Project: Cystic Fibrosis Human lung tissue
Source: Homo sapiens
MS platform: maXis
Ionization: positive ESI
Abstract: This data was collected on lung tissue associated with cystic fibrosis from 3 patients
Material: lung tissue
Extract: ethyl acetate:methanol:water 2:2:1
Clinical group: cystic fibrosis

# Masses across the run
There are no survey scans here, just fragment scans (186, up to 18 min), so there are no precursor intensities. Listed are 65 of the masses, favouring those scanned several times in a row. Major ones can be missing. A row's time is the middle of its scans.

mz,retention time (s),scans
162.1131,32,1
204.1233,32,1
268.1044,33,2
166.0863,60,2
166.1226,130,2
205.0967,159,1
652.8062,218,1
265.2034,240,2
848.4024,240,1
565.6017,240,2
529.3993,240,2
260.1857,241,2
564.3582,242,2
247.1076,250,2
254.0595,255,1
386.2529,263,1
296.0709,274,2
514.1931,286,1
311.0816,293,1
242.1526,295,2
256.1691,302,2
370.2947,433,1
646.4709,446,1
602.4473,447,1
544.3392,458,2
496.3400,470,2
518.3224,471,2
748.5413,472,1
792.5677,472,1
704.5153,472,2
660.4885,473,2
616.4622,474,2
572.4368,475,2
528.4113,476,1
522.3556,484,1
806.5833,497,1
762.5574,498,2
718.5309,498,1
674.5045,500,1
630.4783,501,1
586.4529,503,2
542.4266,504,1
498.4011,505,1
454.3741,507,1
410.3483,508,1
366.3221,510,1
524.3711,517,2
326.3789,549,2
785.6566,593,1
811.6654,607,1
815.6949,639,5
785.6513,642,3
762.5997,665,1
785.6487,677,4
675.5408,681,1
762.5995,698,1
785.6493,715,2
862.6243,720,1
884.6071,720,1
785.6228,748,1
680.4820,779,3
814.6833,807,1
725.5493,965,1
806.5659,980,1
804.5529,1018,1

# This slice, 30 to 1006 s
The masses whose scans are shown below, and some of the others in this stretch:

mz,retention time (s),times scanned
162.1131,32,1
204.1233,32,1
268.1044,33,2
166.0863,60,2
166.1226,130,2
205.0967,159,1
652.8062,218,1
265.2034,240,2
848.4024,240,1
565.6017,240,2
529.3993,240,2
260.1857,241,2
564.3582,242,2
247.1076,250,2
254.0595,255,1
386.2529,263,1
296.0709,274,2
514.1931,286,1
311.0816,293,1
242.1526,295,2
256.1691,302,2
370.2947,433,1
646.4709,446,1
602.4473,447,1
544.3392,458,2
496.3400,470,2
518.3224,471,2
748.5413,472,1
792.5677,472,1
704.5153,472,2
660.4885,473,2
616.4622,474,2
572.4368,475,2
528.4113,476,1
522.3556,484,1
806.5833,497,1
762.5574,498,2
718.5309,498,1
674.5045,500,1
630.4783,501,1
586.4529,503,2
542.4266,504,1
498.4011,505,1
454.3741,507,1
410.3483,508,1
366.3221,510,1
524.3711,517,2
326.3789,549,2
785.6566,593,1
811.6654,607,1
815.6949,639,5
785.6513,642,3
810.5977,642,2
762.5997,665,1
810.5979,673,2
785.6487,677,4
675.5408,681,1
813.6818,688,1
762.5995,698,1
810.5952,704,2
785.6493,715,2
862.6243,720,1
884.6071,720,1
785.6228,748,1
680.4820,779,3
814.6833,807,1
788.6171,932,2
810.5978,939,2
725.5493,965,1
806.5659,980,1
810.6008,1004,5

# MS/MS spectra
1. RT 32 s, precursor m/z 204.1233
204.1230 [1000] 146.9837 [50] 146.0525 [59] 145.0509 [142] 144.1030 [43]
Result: Best ion formula, uncertain: C9H18NO4+. Estimated probability 0.84.
Annotated peaks:
144.1030 = C7H14NO2+ loss of C2H4O2
145.0509 = C6H9O4+ loss of C3H9N
204.1230 = C9H18NO4+ precursor

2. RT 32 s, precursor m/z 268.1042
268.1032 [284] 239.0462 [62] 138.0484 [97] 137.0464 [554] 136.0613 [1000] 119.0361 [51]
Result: [M+H]+ of C10H13N5O4, probably Adenosine, Nc1ncnc2c1ncn2C1OC(CO)C(O)C1O. Estimated probability 0.82. Class: Purine nucleosides.
Annotated peaks:
119.0361 = C5H3N4+ loss of C5H11NO4
136.0613 = C5H6N5+ protonated adenine
137.0464 = C5H5N4O+ loss of C5H9NO3
268.1032 = C10H14N5O4+ precursor
Structure candidates for C10H13N5O4 [M+H]+, most likely first:
Adenosine, Nc1ncnc2c1ncn2C1OC(CO)C(O)C1O 0.82
not listed 0.18

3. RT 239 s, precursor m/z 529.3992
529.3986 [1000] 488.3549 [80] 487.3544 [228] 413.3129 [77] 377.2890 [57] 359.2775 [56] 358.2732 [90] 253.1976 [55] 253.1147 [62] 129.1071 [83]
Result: [M]+ of C32H53N2O4; best candidate, uncertain: Rocuronium, C=CC[N+]1(C2CC3C4CCC5CC(O)C(N6CCOCC6)CC5(C)C4CCC3(C)C2OC(C)=O)CCCC1. Estimated probability 0.55.
Annotated peaks:
253.1976 = C19H25+
358.2732 = C23H36NO2+ loss of C9H17NO2
413.3129 = C26H41N2O2+ loss of C6H12O2
487.3544 = C29H47N2O4+ loss of C3H6
529.3986 = C32H53N2O4+ precursor
Structure candidates, most likely first:
Rocuronium, C=CC[N+]1(C2CC3C4CCC5CC(O)C(N6CCOCC6)CC5(C)C4CCC3(C)C2OC(C)=O)CCCC1 as [M]+ 0.55
C=CC[N+]1(C2CC3C4CCC5CC(OC(C)=O)C(N6CCOCC6)CC5(C)C4CCC3(C)C2O)CCCC1 as [M]+ 0.11
C=CC[N+]1(C2CC3C4CCC5CC(N6CCOCC6)C(O)CC5(C)C4CCC3(C)C2OC(C)=O)CCCC1 as [M]+ 0.07
C=CC[N+]1(C2CC3(C)C(CCC4C3CCC3(C)C4CC(N4CCCC4)C3OC(C)=O)CC2O)CCOCC1 as [M]+ 0.06
C=CCC1CCCN1C1CC2C3CCC4CC(O)C(N5CCOCC5)CC4(C)C3CCC2(C)C1OC(C)=O as [M+H]+ 0.04
not listed 0.17

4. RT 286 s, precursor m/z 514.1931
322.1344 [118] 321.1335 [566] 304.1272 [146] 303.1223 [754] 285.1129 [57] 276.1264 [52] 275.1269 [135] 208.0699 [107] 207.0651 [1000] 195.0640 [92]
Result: [M+NH4]+ of C23H28O12; probably mycophenolic acid acyl glucuronide, COc1c(C)c2c(c(O)c1CC=C(C)CCC(=O)OC1OC(C(=O)O)C(O)C(O)C1O)C(=O)OC2 or a near isomer. Estimated probability 0.70. Class: Organooxygen compounds.
Annotated peaks:
195.0640 = C10H11O4+
207.0651 = C11H11O4+
275.1269 = C16H19O4+
285.1129 = C17H17O4+
303.1223 = C17H19O5+
321.1335 = C17H21O6+ loss of C6H11NO6

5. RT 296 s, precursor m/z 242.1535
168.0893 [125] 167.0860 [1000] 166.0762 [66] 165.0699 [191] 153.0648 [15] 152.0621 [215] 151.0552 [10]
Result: Ion formula C16H20NO+; adduct and structure open. Estimated probability 1.00.
Annotated peaks:
165.0699 = C13H9+
167.0860 = C13H11+ loss of C3H9NO

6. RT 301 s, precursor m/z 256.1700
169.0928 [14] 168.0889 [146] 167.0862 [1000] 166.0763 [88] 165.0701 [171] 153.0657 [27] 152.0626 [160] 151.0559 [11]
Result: Ion formula C17H22NO+; adduct and structure open. Estimated probability 1.00.
Annotated peaks:
167.0862 = C13H11+ loss of C4H11NO

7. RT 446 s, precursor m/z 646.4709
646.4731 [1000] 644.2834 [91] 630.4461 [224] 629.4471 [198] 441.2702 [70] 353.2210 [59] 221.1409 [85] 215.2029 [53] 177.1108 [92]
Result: Losses from the precursor: NH3 to 629.4471. Tentative formulas, best first: C38H64NO7+, score 0.22.

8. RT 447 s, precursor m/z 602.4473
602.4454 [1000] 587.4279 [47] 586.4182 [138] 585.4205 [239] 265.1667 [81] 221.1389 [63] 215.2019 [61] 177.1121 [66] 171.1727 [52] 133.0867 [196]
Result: Best ion formula, uncertain: C29H64NO11+. Estimated probability 0.73.
Annotated peaks:
133.0867 = C6H13O3+
177.1121 = C8H17O4+
215.2019 = C13H27O2+
221.1389 = C10H21O5+
265.1667 = C12H25O6+
585.4205 = C29H61O11+ loss of NH3
586.4182 = C28H60NO11+ loss of CH4
602.4454 = C29H64NO11+ precursor

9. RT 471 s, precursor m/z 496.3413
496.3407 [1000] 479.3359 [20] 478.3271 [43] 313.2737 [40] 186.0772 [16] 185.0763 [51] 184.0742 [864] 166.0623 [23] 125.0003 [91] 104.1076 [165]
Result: [M+H]+ of LPC 16:0, C24H50NO7P (rule-based lipid annotation).
Annotated peaks:
104.1076 = C5H14NO+
125.0003 = C2H6O4P+
313.2737 = C19H37O3+ loss of C5H14NO4P
478.3271 = C24H49NO6P+ loss of H2O
496.3407 = C24H51NO7P+ precursor

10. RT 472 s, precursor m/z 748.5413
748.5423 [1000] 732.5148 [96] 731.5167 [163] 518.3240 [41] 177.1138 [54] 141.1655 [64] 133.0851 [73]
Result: Ion formula C36H78NO14+; adduct and structure open. Estimated probability 0.98. Class: Organooxygen compounds.
Annotated peaks:
133.0851 = C6H13O3+
141.1655 = C10H21+
177.1138 = C8H17O4+
731.5167 = C36H75O14+ loss of NH3
732.5148 = C35H74NO14+ loss of CH4
748.5423 = C36H78NO14+ precursor

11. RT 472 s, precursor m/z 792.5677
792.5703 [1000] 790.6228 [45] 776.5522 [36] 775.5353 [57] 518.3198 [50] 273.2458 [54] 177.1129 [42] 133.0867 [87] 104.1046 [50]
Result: Best ion formula, uncertain: C38H82NO15+. Estimated probability 0.50.
Annotated peaks:
133.0867 = C6H13O3+
177.1129 = C8H17O4+
518.3198 = C22H48NO12+
775.5353 = C38H79O15+ loss of NH3
792.5703 = C38H82NO15+ precursor

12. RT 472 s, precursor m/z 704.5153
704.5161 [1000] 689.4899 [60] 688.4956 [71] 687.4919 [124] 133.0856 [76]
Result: C34H74NO13+; most likely C34H70O13 as [M+NH4]+. No structure assigned. Estimated probability 0.91. Class: Organooxygen compounds. A better scan would help confirm this.
Annotated peaks:
133.0856 = C6H13O3+
687.4919 = C34H71O13+ loss of NH3
704.5161 = C34H74NO13+ precursor
Structure candidates for C34H70O13 [M+NH4]+, most likely first:
CCCCCCCCCCOCCOCCOCCOCCOCCOCCOCCOCCOCCOCCOCCOCCO 0.48
not listed 0.52

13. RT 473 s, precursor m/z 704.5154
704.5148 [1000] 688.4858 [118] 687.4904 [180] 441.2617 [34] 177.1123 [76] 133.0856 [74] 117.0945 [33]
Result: Ion formula C34H74NO13+; adduct and structure open. Estimated probability 0.98. Class: Organooxygen compounds.
Annotated peaks:
133.0856 = C6H13O3+
177.1123 = C8H17O4+
687.4904 = C34H71O13+ loss of NH3
688.4858 = C33H70NO13+ loss of CH4
704.5148 = C34H74NO13+ precursor

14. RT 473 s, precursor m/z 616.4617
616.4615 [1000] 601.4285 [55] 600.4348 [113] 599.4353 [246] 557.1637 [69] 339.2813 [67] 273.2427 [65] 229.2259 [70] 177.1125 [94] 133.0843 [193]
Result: Ion formula C30H66NO11+; adduct and structure open. Estimated probability 0.99. Class: Organooxygen compounds.
Annotated peaks:
177.1125 = C8H17O4+
273.2427 = C16H33O3+
599.4353 = C30H63O11+ loss of NH3
600.4348 = C29H62NO11+ loss of CH4
616.4615 = C30H66NO11+ precursor

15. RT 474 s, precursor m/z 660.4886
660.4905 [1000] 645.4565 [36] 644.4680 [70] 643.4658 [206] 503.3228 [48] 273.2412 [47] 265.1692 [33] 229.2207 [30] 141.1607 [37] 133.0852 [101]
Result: [M+NH4]+ of C32H66O12; a weak lead is CCCCCCCCCCOCCOCCOCCOCCOCCOCCOCCOCCOCCOCCOCCO or something close to it. Estimated probability 0.52. Class: Organooxygen compounds.
Annotated peaks:
133.0852 = C6H13O3+
273.2412 = C16H33O3+
643.4658 = C32H67O12+ loss of NH3
660.4905 = C32H70NO12+ precursor

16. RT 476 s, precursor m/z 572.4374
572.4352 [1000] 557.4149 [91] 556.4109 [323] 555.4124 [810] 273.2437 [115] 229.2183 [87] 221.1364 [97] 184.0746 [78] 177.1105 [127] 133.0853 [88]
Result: Best ion formula, uncertain: C28H62NO10+. A better scan would help confirm this. Estimated probability 0.80.
Annotated peaks:
133.0853 = C6H13O3+
221.1364 = C10H21O5+
229.2183 = C14H29O2+
273.2437 = C16H33O3+
555.4124 = C28H59O10+ loss of NH3
556.4109 = C27H58NO10+ loss of CH4
572.4352 = C28H62NO10+ precursor

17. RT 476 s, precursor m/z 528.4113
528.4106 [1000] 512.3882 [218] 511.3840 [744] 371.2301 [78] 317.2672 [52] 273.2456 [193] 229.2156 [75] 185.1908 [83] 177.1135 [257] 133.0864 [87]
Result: Ion formula C26H58NO9+; adduct and structure open. Estimated probability 1.00. Class: Organooxygen compounds.
Annotated peaks:
133.0864 = C6H13O3+
177.1135 = C8H17O4+
185.1908 = C12H25O+
229.2156 = C14H29O2+
371.2301 = C16H35O9+ loss of C10H23N
511.3840 = C26H55O9+ loss of NH3
528.4106 = C26H58NO9+ precursor

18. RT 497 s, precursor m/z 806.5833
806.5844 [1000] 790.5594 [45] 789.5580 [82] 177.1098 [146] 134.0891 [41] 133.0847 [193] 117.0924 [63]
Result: Ion formula C39H84NO15+; adduct and structure open. Estimated probability 0.96.
Annotated peaks:
117.0924 = C6H13O2+
133.0847 = C6H13O3+
789.5580 = C39H81O15+ loss of NH3
790.5594 = C38H80NO15+ loss of CH4
806.5844 = C39H84NO15+ precursor

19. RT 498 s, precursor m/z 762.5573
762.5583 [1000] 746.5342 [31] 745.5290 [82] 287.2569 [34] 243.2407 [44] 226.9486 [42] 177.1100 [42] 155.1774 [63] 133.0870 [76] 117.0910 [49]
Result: Ion formula C37H80NO14+; adduct and structure open. Estimated probability 0.96. Class: Organooxygen compounds.
Annotated peaks:
117.0910 = C6H13O2+
133.0870 = C6H13O3+
287.2569 = C17H35O3+
745.5290 = C37H77O14+ loss of NH3
762.5583 = C37H80NO14+ precursor

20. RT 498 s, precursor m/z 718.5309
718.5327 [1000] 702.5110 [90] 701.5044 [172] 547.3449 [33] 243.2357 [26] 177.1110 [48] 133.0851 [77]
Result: Best ion formula, uncertain: C35H76NO13+. A better scan would help confirm this. Estimated probability 0.70.
Annotated peaks:
133.0851 = C6H13O3+
177.1110 = C8H17O4+
701.5044 = C35H73O13+ loss of NH3
718.5327 = C35H76NO13+ precursor
Structure candidates for C35H72O13 [M+NH4]+, most likely first:
CCCCCCCCCCCOCCOCCOCCOCCOCCOCCOCCOCCOCCOCCOCCOCCO 0.23
not listed 0.77

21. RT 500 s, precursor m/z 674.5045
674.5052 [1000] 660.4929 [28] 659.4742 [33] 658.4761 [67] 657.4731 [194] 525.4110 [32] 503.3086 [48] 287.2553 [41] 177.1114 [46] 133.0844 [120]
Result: Best ion formula, uncertain: C33H72NO12+. Estimated probability 0.72.
Annotated peaks:
177.1114 = C8H17O4+
503.3086 = C22H47O12+ loss of C11H25N
525.4110 = C31H57O6+
657.4731 = C33H69O12+ loss of NH3
674.5052 = C33H72NO12+ precursor

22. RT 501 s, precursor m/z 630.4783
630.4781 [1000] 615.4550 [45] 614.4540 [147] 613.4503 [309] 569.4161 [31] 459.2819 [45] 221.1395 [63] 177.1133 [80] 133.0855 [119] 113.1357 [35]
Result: Best ion formula, uncertain: C31H68NO11+. A better scan would help confirm this. Estimated probability 0.87.
Annotated peaks:
133.0855 = C6H13O3+
177.1133 = C8H17O4+
221.1395 = C10H21O5+
459.2819 = C20H43O11+ loss of C11H25N
613.4503 = C31H65O11+ loss of NH3
630.4781 = C31H68NO11+ precursor

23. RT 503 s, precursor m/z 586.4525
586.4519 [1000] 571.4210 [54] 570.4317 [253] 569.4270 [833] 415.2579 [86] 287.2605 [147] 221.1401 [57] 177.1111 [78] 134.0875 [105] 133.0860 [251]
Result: C29H64NO10+; most likely C29H60O10 as [M+NH4]+. No structure assigned. Estimated probability 0.97.
Annotated peaks:
133.0860 = C6H13O3+
177.1111 = C8H17O4+
221.1401 = C10H21O5+
287.2605 = C17H35O3+
415.2579 = C18H39O10+ loss of C11H25N
569.4270 = C29H61O10+ loss of NH3
586.4519 = C29H64NO10+ precursor
Structure candidates for C29H60O10 [M+NH4]+, most likely first:
CCCCCCCCCCCOCCOCCOCCOCCOCCOCCOCCOCCOCCO 0.43
CC(C)CCCCCCCCOCCOCCOCCOCCOCCOCCOCCOCCOCCO (in silico) 0.03
not listed 0.54

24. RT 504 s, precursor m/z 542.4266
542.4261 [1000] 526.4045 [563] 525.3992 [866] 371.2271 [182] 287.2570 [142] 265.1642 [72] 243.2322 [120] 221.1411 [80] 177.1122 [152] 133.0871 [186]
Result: C27H60NO9+; most likely C27H56O9 as [M+NH4]+. No structure assigned. Estimated probability 0.99. Class: Organooxygen compounds.
Annotated peaks:
133.0871 = C6H13O3+
177.1122 = C8H17O4+
243.2322 = C15H31O2+
265.1642 = C12H25O6+
287.2570 = C17H35O3+
371.2271 = C16H35O9+ loss of C11H25N
525.3992 = C27H57O9+ loss of NH3
542.4261 = C27H60NO9+ precursor
Structure candidates for C27H56O9 [M+NH4]+, most likely first:
CCCCCCCCCCCOCCOCCOCCOCCOCCOCCOCCOCCO 0.44
CC(C)CCCCCCCCOCCOCCOCCOCCOCCOCCOCCOCCO (in silico) 0.03
not listed 0.53

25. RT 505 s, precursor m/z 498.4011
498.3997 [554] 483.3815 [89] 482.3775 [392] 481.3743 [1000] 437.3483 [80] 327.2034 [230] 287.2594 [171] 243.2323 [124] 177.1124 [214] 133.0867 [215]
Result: C25H56NO8+; most likely C25H52O8 as [M+NH4]+. No structure assigned. Estimated probability 0.89.
Annotated peaks:
133.0867 = C6H13O3+
177.1124 = C8H17O4+
243.2323 = C15H31O2+
327.2034 = C14H31O8+ loss of C11H25N
437.3483 = C23H49O7+ loss of C2H7NO
481.3743 = C25H53O8+ loss of NH3
498.3997 = C25H56NO8+ precursor
Structure candidates for C25H52O8 [M+NH4]+, most likely first:
CCCCCCCCCCCOCCOCCOCCOCCOCCOCCOCCO 0.50
not listed 0.50

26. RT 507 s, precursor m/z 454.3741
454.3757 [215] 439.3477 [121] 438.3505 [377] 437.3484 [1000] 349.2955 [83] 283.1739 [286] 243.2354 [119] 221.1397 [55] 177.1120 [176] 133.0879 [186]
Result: C23H52NO7+; most likely C23H48O7 as [M+NH4]+. No structure assigned. Estimated probability 0.99. Class: Organooxygen compounds.
Annotated peaks:
177.1120 = C8H17O4+
221.1397 = C10H21O5+
283.1739 = C12H27O7+ loss of C11H25N
349.2955 = C19H41O5+ loss of C4H11NO2
437.3484 = C23H49O7+ loss of NH3
454.3757 = C23H52NO7+ precursor
Structure candidates for C23H48O7 [M+NH4]+, most likely first:
CCCCCCCCCCCOCCOCCOCCOCCOCCOCCO 0.50
not listed 0.50

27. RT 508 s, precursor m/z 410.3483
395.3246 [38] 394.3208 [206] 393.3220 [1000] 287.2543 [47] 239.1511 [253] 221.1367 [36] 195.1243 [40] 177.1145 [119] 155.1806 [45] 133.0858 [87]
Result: Ion formula C21H48NO6+; adduct and structure open. Estimated probability 0.99. Class: Organooxygen compounds.
Annotated peaks:
155.1806 = C11H23+
195.1243 = C8H19O5+
239.1511 = C10H23O6+ loss of C11H25N
393.3220 = C21H45O6+ loss of NH3
394.3208 = C20H44NO6+ loss of CH4

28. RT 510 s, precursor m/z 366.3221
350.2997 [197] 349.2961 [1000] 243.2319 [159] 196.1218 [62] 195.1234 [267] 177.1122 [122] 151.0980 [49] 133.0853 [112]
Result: C19H44NO5+; most likely C19H40O5 as [M+NH4]+. No structure assigned. Estimated probability 0.99.
Annotated peaks:
151.0980 = C6H15O4+
195.1234 = C8H19O5+ loss of C11H25N
349.2961 = C19H41O5+ loss of NH3
Structure candidates for C19H40O5 [M+NH4]+, most likely first:
2-[2-[2-(2-undecoxyethoxy)ethoxy]ethoxy]ethanol, CCCCCCCCCCCOCCOCCOCCOCCO 0.16
2-[2-[2-[2-(9-methyldecoxy)ethoxy]ethoxy]ethoxy]ethanol, CC(C)CCCCCCCCOCCOCCOCCOCCO 0.06
2-[2-[2-[2-(8-methyldecoxy)ethoxy]ethoxy]ethoxy]ethanol, CCC(C)CCCCCCCOCCOCCOCCOCCO 0.04
not listed 0.74

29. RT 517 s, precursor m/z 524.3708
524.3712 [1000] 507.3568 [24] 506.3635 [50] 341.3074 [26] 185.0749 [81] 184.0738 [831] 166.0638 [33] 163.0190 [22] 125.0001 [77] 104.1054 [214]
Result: Ion formula C26H55NO7P+; adduct and structure open. Estimated probability 1.00. Class: Glycerophospholipids.
Annotated peaks:
125.0001 = C2H6O4P+
506.3635 = C26H53NO6P+ loss of H2O
524.3712 = C26H55NO7P+ precursor

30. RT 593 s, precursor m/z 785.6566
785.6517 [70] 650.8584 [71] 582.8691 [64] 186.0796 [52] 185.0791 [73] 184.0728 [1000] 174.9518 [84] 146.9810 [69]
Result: Probably SM 40:2;O2, C45H89N2O6P, as [M+H]+. Estimated probability 0.90.

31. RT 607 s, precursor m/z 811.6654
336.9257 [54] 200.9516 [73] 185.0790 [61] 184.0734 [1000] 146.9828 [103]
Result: C47H92N2O6P+; most likely C47H91N2O6P as [M+H]+. No structure assigned. Estimated probability 0.92.
Annotated peaks:
146.9828 = C4H4O4P+

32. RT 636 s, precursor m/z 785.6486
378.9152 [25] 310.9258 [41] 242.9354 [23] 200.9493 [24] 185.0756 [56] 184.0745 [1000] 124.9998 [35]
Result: [M+H]+ of SM 40:2;O2, C45H89N2O6P (rule-based lipid annotation).

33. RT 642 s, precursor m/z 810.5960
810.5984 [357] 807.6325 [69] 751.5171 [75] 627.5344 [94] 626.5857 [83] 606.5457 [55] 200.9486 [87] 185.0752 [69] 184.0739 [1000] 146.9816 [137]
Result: C46H85NO8P+; most likely C46H84NO8P as [M+H]+. No structure assigned. Estimated probability 0.94. Class: Glycerophospholipids.
Annotated peaks:
606.5457 = C38H72NO4+
627.5344 = C41H71O4+ loss of C5H14NO4P
810.5984 = C46H85NO8P+ precursor

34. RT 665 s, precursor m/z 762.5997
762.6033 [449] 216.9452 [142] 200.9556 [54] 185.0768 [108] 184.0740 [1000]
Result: C42H85NO8P+; most likely C42H84NO8P as [M+H]+. No structure assigned. Estimated probability 0.92. Class: Glycerophospholipids.

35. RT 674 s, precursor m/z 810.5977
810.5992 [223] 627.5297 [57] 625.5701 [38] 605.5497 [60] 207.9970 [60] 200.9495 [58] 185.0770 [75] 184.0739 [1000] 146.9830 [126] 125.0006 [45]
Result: C46H85NO8P+; most likely C46H84NO8P as [M+H]+. No structure assigned. A better scan would help confirm this. Estimated probability 0.87.
Annotated peaks:
125.0006 = C2H6O4P+
146.9830 = C4H4O4P+
605.5497 = C39H73O4+
810.5992 = C46H85NO8P+ precursor

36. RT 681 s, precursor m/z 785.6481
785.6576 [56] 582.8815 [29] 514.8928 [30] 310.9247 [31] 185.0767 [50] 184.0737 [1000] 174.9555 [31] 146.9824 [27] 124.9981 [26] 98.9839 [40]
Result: Probably SM 40:2;O2, C45H89N2O6P, as [M+H]+. A better scan would help confirm this. Estimated probability 0.83.

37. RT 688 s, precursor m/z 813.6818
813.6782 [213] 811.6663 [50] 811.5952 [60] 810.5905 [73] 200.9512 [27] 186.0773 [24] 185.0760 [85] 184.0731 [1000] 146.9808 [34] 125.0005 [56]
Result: Lipid SM 42:2;O2 (C47H93N2O6P, [M+H]+); chains and positions are not fixed. Estimated probability 0.90.
Annotated peaks:
125.0005 = C2H6O4P+
813.6782 = C47H94N2O6P+ precursor

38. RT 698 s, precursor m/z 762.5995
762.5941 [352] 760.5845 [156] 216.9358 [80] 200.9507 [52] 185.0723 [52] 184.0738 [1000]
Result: PC 34:0, C42H84NO8P, [M+H]+; phosphatidylcholine by its class-specific fragments.

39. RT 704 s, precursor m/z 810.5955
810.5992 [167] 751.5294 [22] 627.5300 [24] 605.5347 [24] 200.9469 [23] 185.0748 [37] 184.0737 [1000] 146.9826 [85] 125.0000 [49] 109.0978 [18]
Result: C46H85NO8P+; most likely C46H84NO8P as [M+H]+. No structure assigned. Estimated probability 0.89. Class: Glycerophospholipids.
Annotated peaks:
125.0000 = C2H6O4P+
810.5992 = C46H85NO8P+ precursor

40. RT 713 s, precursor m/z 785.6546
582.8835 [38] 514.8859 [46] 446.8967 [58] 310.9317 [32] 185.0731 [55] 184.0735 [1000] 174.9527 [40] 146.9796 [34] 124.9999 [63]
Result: Probably SM 40:2;O2, C45H89N2O6P, as [M+H]+. Estimated probability 0.87.

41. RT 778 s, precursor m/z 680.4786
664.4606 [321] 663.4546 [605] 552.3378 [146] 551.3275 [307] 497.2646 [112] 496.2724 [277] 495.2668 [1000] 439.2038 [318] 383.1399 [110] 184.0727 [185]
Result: [M+NH4]+ of C42H63O4P, probably Tris(2,4-di-tert-butylphenyl)phosphate, CC(C)(C)c1ccc(OP(=O)(Oc2ccc(C(C)(C)C)cc2C(C)(C)C)Oc2ccc(C(C)(C)C)cc2C(C)(C)C)c(C(C)(C)C)c1. Estimated probability 0.83. Class: Organic phosphoric acids and derivatives.
Annotated peaks:
383.1399 = C22H24O4P+
439.2038 = C26H32O4P+
495.2668 = C30H40O4P+ loss of C12H27N
551.3275 = C34H48O4P+ loss of C8H19N
663.4546 = C42H64O4P+ loss of NH3
Structure candidates for C42H63O4P [M+NH4]+, most likely first:
Tris(2,4-di-tert-butylphenyl)phosphate, CC(C)(C)c1ccc(OP(=O)(Oc2ccc(C(C)(C)C)cc2C(C)(C)C)Oc2ccc(C(C)(C)C)cc2C(C)(C)C)c(C(C)(C)C)c1 0.83
not listed 0.17

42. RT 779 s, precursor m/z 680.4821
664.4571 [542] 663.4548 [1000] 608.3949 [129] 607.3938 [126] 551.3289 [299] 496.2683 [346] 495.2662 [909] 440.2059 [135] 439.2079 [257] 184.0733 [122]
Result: [M+NH4]+ of C42H63O4P, probably Tris(2,4-di-tert-butylphenyl)phosphate, CC(C)(C)c1ccc(OP(=O)(Oc2ccc(C(C)(C)C)cc2C(C)(C)C)Oc2ccc(C(C)(C)C)cc2C(C)(C)C)c(C(C)(C)C)c1. Estimated probability 0.78.
Annotated peaks:
439.2079 = C26H32O4P+
495.2662 = C30H40O4P+ loss of C12H27N
551.3289 = C34H48O4P+ loss of C8H19N
607.3938 = C38H56O4P+ loss of C4H11N
663.4548 = C42H64O4P+ loss of NH3
Structure candidates for C42H63O4P [M+NH4]+, most likely first:
Tris(2,4-di-tert-butylphenyl)phosphate, CC(C)(C)c1ccc(OP(=O)(Oc2ccc(C(C)(C)C)cc2C(C)(C)C)Oc2ccc(C(C)(C)C)cc2C(C)(C)C)c(C(C)(C)C)c1 0.78
not listed 0.22

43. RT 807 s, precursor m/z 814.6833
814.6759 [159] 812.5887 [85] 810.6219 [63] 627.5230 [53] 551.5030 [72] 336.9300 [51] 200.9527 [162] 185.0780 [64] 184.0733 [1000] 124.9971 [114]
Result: C46H93N3O6P+; most likely C46H89N2O6P as [M+NH4]+. No structure assigned. Estimated probability 0.81.
Annotated peaks:
124.9971 = C4HN2O3+
627.5230 = C36H72N2O4P+ loss of C10H21NO2
814.6759 = C46H93N3O6P+ precursor

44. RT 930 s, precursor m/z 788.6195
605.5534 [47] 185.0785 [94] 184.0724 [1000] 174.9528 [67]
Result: C44H87NO8P+; most likely C44H86NO8P as [M+H]+. No structure assigned. Estimated probability 0.82. Class: Glycerophospholipids.
Annotated peaks:
605.5534 = C39H73O4+ loss of C5H14NO4P

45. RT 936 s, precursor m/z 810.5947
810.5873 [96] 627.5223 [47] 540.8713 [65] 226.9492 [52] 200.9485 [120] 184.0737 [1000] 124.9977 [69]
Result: C46H85NO8P+; most likely C46H84NO8P as [M+H]+. No structure assigned. Estimated probability 0.81. Class: Glycerophospholipids.

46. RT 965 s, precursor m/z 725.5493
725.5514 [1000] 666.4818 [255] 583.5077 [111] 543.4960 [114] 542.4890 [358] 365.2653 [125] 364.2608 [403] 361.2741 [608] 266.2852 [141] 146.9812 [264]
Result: Losses from the precursor: C3H9N to 666.4818.

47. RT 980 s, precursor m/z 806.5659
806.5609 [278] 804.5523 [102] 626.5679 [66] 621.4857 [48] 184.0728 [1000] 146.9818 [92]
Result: Probably PC 38:6, C46H80NO8P, as [M+H]+. Estimated probability 0.82.

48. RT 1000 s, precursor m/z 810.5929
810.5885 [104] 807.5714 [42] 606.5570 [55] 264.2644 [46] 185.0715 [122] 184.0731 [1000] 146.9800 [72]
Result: C46H85NO8P+; most likely C46H84NO8P as [M+H]+. No structure assigned. Estimated probability 0.80. Class: Glycerophospholipids. A better scan would help confirm this.

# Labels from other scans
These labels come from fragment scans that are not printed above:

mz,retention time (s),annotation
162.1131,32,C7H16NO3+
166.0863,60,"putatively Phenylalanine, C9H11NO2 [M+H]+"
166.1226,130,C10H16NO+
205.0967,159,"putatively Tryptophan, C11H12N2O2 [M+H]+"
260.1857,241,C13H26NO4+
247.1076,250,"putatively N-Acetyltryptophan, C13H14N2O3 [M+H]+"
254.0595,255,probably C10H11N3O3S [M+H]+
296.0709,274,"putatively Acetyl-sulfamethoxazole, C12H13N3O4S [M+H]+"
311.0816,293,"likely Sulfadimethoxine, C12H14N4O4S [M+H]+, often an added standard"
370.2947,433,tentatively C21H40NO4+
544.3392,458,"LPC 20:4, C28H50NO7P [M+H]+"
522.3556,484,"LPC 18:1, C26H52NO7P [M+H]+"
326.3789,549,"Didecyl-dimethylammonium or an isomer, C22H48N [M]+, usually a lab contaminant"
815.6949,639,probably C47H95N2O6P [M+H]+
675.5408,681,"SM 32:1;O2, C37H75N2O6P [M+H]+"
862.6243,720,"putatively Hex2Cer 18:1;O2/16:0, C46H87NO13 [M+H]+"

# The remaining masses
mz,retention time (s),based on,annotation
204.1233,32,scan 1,tentatively C9H18NO4+
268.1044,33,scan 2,"likely Adenosine, C10H13N5O4 [M+H]+"
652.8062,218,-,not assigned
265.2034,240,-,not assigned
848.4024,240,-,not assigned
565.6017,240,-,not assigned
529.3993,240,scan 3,"tentatively Rocuronium, C32H53N2O4 [M]+"
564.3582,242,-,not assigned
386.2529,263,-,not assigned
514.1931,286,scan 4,"likely mycophenolic acid acyl glucuronide or an isomer, C23H28O12 [M+NH4]+"
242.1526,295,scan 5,C16H20NO+
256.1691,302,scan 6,C17H22NO+
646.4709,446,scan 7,not assigned
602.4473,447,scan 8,tentatively C29H64NO11+
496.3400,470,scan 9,"LPC 16:0, C24H50NO7P [M+H]+"
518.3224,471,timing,probably [M+Na]+ of the molecule that gives 496.3400 (LPC 16:0)
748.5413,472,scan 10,"C36H78NO14+, in a PEG-type series, so probably a contaminant"
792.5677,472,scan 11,"tentatively C38H82NO15+, in a PEG-type series, so probably a contaminant"
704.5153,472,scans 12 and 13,"probably C34H70O13 [M+NH4]+, in a PEG-type series, so probably a contaminant"
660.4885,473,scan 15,"tentatively CCCCCCCCCCOCCOCCOCCOCCOCCOCCOCCOCCOCCOCCOCCO or an isomer, C32H66O12 [M+NH4]+, usually a lab contaminant"
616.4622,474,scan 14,"C30H66NO11+, in a PEG-type series, so probably a contaminant"
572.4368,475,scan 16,"tentatively C28H62NO10+, in a PEG-type series, so probably a contaminant"
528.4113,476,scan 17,"C26H58NO9+, in a PEG-type series, so probably a contaminant"
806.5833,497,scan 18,"C39H84NO15+, in a PEG-type series, so probably a contaminant"
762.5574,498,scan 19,"C37H80NO14+, in a PEG-type series, so probably a contaminant"
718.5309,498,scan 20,"tentatively C35H76NO13+, in a PEG-type series, so probably a contaminant"
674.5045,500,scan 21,"tentatively C33H72NO12+, in a PEG-type series, so probably a contaminant"
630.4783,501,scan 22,"tentatively C31H68NO11+, in a PEG-type series, so probably a contaminant"
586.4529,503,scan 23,"probably C29H60O10 [M+NH4]+, in a PEG-type series, so probably a contaminant"
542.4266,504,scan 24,"probably C27H56O9 [M+NH4]+, in a PEG-type series, so probably a contaminant"
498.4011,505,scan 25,"probably C25H52O8 [M+NH4]+, in a PEG-type series, so probably a contaminant"
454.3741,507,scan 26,"probably C23H48O7 [M+NH4]+, in a PEG-type series, so probably a contaminant"
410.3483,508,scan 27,"C21H48NO6+, in a PEG-type series, so probably a contaminant"
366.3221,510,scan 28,"probably C19H40O5 [M+NH4]+, in a PEG-type series, so probably a contaminant"
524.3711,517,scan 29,C26H55NO7P+
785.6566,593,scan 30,"likely SM 40:2;O2, C45H89N2O6P [M+H]+"
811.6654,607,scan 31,probably C47H91N2O6P [M+H]+
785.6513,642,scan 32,"SM 40:2;O2, C45H89N2O6P [M+H]+"
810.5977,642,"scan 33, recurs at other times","probably C46H84NO8P [M+H]+ (perhaps background, or a peak's tail)"
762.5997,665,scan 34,probably C42H84NO8P [M+H]+
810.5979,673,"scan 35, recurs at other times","probably C46H84NO8P [M+H]+ (perhaps background, or a peak's tail)"
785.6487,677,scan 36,"likely SM 40:2;O2, C45H89N2O6P [M+H]+"
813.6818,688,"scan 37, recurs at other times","SM 42:2;O2, C47H93N2O6P [M+H]+ (perhaps background, or a peak's tail)"
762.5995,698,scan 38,"PC 34:0, C42H84NO8P [M+H]+"
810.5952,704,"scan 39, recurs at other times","probably C46H84NO8P [M+H]+ (perhaps background, or a peak's tail)"
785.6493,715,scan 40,"likely SM 40:2;O2, C45H89N2O6P [M+H]+"
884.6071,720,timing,probably [M+Na]+ of the molecule that gives 862.6243 (putatively Hex2Cer 18:1;O2/16:0)
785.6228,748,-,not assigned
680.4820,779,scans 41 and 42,"likely Tris(2,4-di-tert-butylphenyl)phosphate, C42H63O4P [M+NH4]+, usually a lab contaminant"
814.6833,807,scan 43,probably C46H89N2O6P [M+NH4]+
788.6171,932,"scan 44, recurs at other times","probably C44H86NO8P [M+H]+ (perhaps background, or a peak's tail)"
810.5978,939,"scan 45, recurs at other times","probably C46H84NO8P [M+H]+ (perhaps background, or a peak's tail)"
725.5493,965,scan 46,not assigned
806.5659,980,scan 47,"likely PC 38:6, C46H80NO8P [M+H]+"
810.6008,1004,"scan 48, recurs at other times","probably C46H84NO8P [M+H]+ (perhaps background, or a peak's tail)"

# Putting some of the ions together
- At 470 s, 2 masses probably come from one molecule, LPC 16:0 (C24H50NO7P): 496.3400 [M+H]+ and 518.3224 [M+Na]+.
- At 720 s, 2 masses probably come from one molecule, putatively Hex2Cer 18:1;O2/16:0 (C46H87NO13): 862.6243 [M+H]+ and 884.6071 [M+Na]+.